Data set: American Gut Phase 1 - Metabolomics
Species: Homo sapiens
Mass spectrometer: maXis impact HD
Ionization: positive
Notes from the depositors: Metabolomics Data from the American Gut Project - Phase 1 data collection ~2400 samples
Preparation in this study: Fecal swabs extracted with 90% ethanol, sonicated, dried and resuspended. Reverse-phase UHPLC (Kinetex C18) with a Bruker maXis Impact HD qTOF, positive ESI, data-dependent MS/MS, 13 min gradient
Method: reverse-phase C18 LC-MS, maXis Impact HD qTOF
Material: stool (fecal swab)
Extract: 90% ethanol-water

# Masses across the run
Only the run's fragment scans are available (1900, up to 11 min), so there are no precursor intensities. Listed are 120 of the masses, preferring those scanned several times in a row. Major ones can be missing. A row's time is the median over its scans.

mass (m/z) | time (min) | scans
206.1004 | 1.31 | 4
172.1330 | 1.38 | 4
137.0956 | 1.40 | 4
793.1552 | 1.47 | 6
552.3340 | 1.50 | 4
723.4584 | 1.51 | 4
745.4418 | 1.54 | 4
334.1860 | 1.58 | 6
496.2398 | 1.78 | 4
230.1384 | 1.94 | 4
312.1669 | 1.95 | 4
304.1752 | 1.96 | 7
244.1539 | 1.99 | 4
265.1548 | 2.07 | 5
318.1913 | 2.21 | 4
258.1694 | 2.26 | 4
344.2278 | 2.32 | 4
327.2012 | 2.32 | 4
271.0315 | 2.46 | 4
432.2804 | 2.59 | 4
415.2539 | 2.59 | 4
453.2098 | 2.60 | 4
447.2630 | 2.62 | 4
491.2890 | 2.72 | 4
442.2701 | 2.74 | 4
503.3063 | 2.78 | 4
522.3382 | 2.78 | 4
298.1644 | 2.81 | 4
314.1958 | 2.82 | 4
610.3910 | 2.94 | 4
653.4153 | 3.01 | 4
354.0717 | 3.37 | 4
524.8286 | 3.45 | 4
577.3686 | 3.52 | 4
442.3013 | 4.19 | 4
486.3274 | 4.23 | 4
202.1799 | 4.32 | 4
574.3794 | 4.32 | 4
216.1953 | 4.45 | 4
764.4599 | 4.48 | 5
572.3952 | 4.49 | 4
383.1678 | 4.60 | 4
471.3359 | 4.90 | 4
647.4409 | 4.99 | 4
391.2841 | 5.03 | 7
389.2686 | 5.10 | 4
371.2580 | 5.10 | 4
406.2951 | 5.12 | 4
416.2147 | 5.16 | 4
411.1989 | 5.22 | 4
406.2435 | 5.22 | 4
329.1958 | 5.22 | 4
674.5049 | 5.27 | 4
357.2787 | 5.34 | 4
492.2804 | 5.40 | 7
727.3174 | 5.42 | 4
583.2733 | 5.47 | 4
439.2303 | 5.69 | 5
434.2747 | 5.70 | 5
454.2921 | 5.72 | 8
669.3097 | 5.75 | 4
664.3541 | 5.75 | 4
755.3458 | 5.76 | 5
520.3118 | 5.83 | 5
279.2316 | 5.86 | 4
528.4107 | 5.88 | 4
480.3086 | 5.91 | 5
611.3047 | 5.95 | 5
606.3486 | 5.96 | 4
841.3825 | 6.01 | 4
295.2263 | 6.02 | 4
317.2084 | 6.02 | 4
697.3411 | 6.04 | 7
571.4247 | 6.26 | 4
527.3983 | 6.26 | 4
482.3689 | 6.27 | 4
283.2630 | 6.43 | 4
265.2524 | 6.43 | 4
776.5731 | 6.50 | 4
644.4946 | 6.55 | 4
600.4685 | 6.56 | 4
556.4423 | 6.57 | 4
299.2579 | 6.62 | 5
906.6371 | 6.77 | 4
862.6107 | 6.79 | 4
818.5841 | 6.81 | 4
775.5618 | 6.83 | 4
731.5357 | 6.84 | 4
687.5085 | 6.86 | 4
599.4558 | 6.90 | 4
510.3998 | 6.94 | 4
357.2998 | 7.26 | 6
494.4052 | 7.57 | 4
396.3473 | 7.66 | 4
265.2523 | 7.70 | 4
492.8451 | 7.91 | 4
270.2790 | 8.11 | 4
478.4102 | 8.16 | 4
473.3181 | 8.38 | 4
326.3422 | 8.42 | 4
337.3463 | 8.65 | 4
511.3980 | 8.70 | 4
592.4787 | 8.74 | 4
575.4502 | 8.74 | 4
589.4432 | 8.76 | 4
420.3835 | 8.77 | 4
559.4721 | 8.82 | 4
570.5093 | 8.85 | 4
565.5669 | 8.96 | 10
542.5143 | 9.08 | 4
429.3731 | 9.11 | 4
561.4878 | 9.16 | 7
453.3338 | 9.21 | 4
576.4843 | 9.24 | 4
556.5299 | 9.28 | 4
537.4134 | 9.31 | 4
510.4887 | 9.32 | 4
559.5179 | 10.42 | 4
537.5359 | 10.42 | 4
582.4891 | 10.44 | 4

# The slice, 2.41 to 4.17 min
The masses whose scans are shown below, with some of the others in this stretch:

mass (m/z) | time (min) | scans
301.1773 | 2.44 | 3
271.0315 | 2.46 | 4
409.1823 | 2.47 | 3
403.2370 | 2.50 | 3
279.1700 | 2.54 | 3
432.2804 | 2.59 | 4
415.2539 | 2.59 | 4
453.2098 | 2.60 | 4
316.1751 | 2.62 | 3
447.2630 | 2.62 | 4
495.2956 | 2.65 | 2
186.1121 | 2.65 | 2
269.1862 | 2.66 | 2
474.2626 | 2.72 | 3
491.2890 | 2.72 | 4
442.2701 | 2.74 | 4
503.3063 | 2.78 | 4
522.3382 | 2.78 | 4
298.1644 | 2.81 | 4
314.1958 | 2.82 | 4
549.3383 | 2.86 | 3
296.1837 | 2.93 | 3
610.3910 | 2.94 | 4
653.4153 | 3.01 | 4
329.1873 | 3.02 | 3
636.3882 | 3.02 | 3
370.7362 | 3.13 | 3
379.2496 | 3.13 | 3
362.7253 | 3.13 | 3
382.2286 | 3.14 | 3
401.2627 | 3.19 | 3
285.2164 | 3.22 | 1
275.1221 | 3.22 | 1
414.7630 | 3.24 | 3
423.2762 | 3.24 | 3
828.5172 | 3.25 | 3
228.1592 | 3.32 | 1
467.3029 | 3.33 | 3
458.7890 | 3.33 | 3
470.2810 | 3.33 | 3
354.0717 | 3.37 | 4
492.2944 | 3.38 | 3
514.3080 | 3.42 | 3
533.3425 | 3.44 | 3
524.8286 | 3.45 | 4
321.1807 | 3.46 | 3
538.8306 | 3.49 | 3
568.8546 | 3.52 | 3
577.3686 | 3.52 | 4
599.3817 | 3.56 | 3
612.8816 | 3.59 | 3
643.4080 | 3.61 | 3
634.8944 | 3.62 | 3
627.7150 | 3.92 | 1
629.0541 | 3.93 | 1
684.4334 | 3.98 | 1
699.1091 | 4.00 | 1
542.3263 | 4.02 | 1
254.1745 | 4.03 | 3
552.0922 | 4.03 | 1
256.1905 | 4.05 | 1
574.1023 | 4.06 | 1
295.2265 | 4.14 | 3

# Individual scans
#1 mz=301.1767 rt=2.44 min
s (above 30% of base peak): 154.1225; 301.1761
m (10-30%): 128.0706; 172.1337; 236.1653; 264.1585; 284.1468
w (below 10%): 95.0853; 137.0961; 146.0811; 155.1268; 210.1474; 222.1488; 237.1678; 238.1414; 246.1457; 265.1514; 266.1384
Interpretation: Mass differences fit H2O + NH3 to 266.1384, C5H7NO3 to 172.1337. Low-mass fragments fit 154.1225 C9H16NO+, 146.0811 C6H12NO3+, 137.0961 C9H13O+, 128.0706 C6H10NO2+, 95.0853 C7H11+.

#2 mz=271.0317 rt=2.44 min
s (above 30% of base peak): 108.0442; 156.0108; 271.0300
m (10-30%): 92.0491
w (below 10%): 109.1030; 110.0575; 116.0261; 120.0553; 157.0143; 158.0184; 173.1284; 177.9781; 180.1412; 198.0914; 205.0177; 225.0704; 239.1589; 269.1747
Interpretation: C9H10N4O2S2, seen as [M+H]+. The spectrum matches sulfamethizole, Cc1nnc(NS(=O)(=O)c2ccc(N)cc2)s1 (MSI level 2). (Benzene and substituted derivatives).
Fragment ions: m/z 271.0300 C9H11N4O2S2+ precursor | m/z 156.0108 C6H6NO2S+ from *S(=O)(=O)c1ccc(N)cc1 | m/z 108.0442 C6H6NO+ | m/z 92.0491 C6H6N+ from *c1ccc(N)cc1

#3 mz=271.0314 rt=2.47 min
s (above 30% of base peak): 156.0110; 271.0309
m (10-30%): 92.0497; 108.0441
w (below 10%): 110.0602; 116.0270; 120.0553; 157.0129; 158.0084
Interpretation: C9H10N4O2S2, seen as [M+H]+. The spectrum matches sulfamethizole, Cc1nnc(NS(=O)(=O)c2ccc(N)cc2)s1 (MSI level 2). Compound class: Benzenoids > Benzene and substituted derivatives.
Fragment ions: m/z 271.0309 C9H11N4O2S2+ precursor | m/z 158.0084 C6H8NS2+ | m/z 156.0110 C6H6NO2S+ from *S(=O)(=O)c1ccc(N)cc1 | m/z 116.0270 C3H6N3S+ | m/z 108.0441 C6H6NO+ | m/z 92.0497 C6H6N+ from *c1ccc(N)cc1

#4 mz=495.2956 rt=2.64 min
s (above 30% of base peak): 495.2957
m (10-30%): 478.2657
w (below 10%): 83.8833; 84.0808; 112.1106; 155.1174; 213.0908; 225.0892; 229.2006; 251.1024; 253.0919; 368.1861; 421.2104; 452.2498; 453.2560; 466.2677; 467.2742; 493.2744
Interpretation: Best ion formula, uncertain: C28H39N4O4+. This spectrum alone may not be enough to confirm it.

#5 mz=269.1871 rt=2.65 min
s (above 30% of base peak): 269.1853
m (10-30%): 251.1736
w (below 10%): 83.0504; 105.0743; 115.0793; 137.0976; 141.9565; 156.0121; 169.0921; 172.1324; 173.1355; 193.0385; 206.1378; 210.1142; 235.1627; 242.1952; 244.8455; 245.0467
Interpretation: Mass differences fit C3H9N to 210.1142.

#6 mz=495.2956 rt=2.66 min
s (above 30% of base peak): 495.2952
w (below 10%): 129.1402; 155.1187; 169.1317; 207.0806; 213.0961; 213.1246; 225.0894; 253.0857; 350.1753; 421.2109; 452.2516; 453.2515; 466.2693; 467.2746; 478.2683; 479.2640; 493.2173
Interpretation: Mass differences fit NH3 to 478.2683.

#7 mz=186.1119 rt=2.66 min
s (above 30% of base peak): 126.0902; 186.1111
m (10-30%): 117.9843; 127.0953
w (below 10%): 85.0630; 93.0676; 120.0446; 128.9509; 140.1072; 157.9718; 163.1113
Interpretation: Ion C9H16NO3+, likely [M+H]+ of C9H15NO3; structure open. This scan alone may not settle the call.
Fragment ions: m/z 186.1111 C9H16NO3+ precursor | m/z 140.1072 C8H14NO+ | m/z 126.0902 C7H12NO+ | m/z 120.0446 C7H6NO+

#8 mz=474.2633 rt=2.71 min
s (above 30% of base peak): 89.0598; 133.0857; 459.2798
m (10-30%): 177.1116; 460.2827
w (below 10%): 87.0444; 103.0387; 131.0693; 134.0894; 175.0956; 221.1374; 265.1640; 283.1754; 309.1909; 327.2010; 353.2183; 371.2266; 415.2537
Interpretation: Low-mass fragments fit 89.0598 C4H9O2+.

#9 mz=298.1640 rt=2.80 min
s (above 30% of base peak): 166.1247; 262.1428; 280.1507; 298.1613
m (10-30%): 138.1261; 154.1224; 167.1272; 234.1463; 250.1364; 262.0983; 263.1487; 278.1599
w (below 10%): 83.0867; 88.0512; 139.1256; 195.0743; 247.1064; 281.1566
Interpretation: Mass differences fit 2 H2O to 262.1428. Low-mass fragments fit 154.1224 C9H16NO+.

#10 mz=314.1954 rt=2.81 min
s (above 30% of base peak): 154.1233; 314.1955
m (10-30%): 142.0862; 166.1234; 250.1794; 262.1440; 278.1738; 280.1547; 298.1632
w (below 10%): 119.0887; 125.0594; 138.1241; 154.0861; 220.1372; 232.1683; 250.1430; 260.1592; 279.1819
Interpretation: Best ion formula, uncertain: C16H28NO5+.

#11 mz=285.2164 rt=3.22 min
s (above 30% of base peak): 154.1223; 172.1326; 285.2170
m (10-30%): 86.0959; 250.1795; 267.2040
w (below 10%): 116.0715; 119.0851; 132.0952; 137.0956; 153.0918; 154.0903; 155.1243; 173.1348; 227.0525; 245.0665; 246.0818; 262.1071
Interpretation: Ion C15H29N2O3+, likely [M+H]+ of C15H28N2O3; structure open. Likely class: Carboxylic acids and derivatives.
Structure candidates for C15H28N2O3 [M+H]+, most likely first: CC(C)CC(N)C(=O)NCC1(CC(=O)O)CCCCC1, p=32% | other, p=68%
Fragment ions: m/z 285.2170 C15H29N2O3+ precursor | m/z 250.1795 C15H24NO2+ | m/z 172.1326 C9H18NO2+ | m/z 154.1223 C9H16NO+ | m/z 137.0956 C9H13O+ | m/z 119.0851 C9H11+ | m/z 86.0959 C5H12N+

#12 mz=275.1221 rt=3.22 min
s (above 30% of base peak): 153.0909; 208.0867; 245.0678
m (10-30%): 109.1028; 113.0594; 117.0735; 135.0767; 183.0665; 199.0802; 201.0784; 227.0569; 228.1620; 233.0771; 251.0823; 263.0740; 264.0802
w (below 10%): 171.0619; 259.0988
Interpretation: Low-mass fragments fit 113.0594 C6H9O2+.

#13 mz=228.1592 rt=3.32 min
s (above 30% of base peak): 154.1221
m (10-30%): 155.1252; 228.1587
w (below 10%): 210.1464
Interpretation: Ion C12H22NO3+, likely [M+H]+ of C12H21NO3; structure open.
Fragment ions: m/z 228.1587 C12H22NO3+ precursor | m/z 154.1221 C9H16NO+

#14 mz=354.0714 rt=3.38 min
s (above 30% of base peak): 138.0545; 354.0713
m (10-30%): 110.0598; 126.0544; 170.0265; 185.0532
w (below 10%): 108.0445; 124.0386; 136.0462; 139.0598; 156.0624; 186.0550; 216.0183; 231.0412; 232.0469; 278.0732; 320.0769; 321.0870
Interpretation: C15H13F2N3O3S, [M+H]+: 4'-O-Demethyl pantoprazole sulfide or an isomer (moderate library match). COc1c(CSc2nc3ccc(OC(F)F)cc3[nH]2)[nH]ccc1=O.
Fragment ions: m/z 354.0713 C15H14F2N3O3S+ precursor | m/z 185.0532 C8H10FN2S+ | m/z 170.0265 C7H8NO2S+ | m/z 138.0545 C7H8NO2+ | m/z 126.0544 C6H8NO2+ | m/z 110.0598 C6H8NO+

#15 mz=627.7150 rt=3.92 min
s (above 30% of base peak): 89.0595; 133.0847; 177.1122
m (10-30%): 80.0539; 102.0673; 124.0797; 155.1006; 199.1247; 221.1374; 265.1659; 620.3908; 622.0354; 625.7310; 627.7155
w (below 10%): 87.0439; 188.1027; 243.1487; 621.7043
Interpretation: Low-mass fragments fit 89.0595 C4H9O2+, 87.0439 C4H7O2+.

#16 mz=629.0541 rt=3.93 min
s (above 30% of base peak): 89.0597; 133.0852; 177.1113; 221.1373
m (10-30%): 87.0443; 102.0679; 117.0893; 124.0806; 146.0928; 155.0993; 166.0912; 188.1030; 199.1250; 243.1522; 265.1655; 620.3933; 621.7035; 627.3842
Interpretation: Formula only (level 4): C21H19BrF2N8O8, [M+H]+.
Fragment ions: m/z 188.1030 C7H14N3O3+ | m/z 155.0993 C5H13F2N2O+ | m/z 146.0928 C5H12N3O2+ | m/z 89.0597 C4H9O2+ | m/z 87.0443 C4H7O2+

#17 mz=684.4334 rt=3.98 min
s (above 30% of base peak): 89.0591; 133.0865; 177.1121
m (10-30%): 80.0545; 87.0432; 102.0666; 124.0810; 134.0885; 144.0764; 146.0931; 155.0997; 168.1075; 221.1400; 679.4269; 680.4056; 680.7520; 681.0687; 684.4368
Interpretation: Low-mass fragments fit 144.0764 C5H10N3O2+, 89.0591 C4H9O2+.

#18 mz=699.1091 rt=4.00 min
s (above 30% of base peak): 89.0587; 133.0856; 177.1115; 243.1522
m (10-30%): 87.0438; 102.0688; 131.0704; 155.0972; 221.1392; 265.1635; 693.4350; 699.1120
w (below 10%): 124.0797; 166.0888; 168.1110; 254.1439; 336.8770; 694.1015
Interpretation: Low-mass fragments fit 131.0704 C6H11O3+, 87.0438 C4H7O2+.

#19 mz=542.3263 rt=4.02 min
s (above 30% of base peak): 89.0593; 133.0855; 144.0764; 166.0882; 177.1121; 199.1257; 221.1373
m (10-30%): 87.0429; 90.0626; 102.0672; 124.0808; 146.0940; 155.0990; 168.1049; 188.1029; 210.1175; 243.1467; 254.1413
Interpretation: Low-mass fragments fit 144.0764 C5H10N3O2+, 89.0593 C4H9O2+.

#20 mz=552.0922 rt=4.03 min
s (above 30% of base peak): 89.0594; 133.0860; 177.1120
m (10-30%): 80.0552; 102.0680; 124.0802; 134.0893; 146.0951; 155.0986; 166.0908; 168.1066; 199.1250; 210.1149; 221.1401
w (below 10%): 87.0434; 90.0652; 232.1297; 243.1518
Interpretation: Low-mass fragments fit 89.0594 C4H9O2+.

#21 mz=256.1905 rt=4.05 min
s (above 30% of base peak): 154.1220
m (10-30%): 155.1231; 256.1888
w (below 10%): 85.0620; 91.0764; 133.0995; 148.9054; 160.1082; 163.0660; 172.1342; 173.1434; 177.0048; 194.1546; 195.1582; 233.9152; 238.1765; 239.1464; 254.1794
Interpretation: Ion C14H26NO3+, likely [M+H]+ of C14H25NO3; structure open.
Fragment ions: m/z 256.1888 C14H26NO3+ precursor | m/z 154.1220 C9H16NO+

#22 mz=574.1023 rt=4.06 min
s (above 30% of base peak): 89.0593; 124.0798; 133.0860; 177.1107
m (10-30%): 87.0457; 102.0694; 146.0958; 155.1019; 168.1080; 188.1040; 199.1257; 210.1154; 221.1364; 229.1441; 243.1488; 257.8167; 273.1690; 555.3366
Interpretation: Low-mass fragments fit 146.0958 C10H12N+, 89.0593 C4H9O2+.

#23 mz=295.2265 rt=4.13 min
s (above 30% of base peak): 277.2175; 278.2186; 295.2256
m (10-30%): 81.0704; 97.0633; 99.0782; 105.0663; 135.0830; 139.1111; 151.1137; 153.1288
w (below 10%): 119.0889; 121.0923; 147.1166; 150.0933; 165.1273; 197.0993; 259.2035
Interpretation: Composition C18H31O3+; not identified further.

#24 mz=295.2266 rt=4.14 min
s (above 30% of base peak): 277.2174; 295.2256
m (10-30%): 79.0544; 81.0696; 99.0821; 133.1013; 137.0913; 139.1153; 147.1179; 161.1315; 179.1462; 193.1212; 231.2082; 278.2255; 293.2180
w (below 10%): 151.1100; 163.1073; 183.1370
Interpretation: Composition C18H31O3+; not identified further.

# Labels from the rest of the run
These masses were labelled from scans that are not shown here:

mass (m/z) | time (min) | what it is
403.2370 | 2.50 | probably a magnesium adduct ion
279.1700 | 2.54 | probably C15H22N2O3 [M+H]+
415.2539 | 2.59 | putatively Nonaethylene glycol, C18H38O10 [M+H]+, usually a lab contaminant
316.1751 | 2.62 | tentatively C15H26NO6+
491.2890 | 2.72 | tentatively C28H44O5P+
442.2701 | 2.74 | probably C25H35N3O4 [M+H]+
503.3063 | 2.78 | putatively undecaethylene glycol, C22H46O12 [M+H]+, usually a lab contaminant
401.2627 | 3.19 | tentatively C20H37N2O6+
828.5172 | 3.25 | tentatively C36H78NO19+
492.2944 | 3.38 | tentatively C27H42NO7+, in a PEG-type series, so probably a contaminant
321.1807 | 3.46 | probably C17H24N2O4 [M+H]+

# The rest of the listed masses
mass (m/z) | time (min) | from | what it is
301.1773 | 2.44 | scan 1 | unknown
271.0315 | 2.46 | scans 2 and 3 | putatively sulfamethizole, C9H10N4O2S2 [M+H]+, often an added standard
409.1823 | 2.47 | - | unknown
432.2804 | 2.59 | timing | probably [M+NH4]+ of the molecule that gives 415.2539 (putatively Nonaethylene glycol), usually a lab contaminant
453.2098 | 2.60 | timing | probably [M+K]+ of the molecule that gives 415.2539 (putatively Nonaethylene glycol), usually a lab contaminant
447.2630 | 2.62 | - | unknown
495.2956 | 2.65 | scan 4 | tentatively C28H39N4O4+
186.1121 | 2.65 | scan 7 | probably C9H15NO3 [M+H]+
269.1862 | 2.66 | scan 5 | unknown
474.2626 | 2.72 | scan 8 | unknown
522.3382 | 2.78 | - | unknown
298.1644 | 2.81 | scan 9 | unknown
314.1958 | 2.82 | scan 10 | tentatively C16H28NO5+
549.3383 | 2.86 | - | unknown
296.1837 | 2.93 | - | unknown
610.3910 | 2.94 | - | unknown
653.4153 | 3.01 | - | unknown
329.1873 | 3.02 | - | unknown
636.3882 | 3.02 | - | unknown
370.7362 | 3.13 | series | probably a PEG-type polymer or detergent, one of a series with steps of C2H4O
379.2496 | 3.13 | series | probably a PEG-type polymer or detergent, one of a series with steps of C2H4O
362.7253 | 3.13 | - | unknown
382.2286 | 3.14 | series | probably a PEG-type polymer or detergent, one of a series with steps of C2H4O
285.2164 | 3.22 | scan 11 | probably C15H28N2O3 [M+H]+
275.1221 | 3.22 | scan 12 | unknown
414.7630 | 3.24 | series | probably a PEG-type polymer or detergent, one of a series with steps of C2H4O
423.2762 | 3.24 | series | probably a PEG-type polymer or detergent, one of a series with steps of C2H4O
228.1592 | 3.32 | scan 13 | probably C12H21NO3 [M+H]+
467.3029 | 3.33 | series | probably a PEG-type polymer or detergent, one of a series with steps of C2H4O
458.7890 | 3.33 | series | probably a PEG-type polymer or detergent, one of a series with steps of C2H4O
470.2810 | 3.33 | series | probably a PEG-type polymer or detergent, one of a series with steps of C2H4O
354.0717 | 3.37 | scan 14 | tentatively 4'-O-Demethyl pantoprazole sulfide or an isomer, C15H13F2N3O3S [M+H]+
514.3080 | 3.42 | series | probably a PEG-type polymer or detergent, one of a series with steps of C2H4O
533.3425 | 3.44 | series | probably a PEG-type polymer or detergent, one of a series with steps of C2H4O
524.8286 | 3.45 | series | probably a PEG-type polymer or detergent, one of a series with steps of C2H4O
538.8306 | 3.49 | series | probably a PEG-type polymer or detergent, one of a series with steps of C2H4O
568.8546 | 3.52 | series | probably a PEG-type polymer or detergent, one of a series with steps of C2H4O
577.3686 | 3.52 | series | probably a PEG-type polymer or detergent, one of a series with steps of C2H4O
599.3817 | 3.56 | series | probably a PEG-type polymer or detergent, one of a series with steps of C2H4O
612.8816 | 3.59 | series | probably a PEG-type polymer or detergent, one of a series with steps of C2H4O
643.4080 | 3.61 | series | probably a PEG-type polymer or detergent, one of a series with steps of C2H4O
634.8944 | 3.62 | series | probably a PEG-type polymer or detergent, one of a series with steps of C2H4O
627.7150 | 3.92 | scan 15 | unknown
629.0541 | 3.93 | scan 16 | probably C21H19BrF2N8O8 [M+H]+
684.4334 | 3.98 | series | probably a PEG-type polymer or detergent, one of a series with steps of C2H4O
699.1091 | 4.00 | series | probably a PEG-type polymer or detergent, one of a series with steps of C2H4O
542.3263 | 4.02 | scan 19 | unknown
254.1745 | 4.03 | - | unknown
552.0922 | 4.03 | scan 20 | unknown
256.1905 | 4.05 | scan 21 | probably C14H25NO3 [M+H]+
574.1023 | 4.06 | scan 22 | unknown
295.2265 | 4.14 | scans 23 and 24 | probably C18H31O3+

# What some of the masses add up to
- At 2.59 min, 3 masses probably come from one molecule, putatively Nonaethylene glycol (C18H38O10), usually a lab contaminant: 415.2539 [M+H]+, 432.2804 [M+NH4]+ and 453.2098 [M+K]+.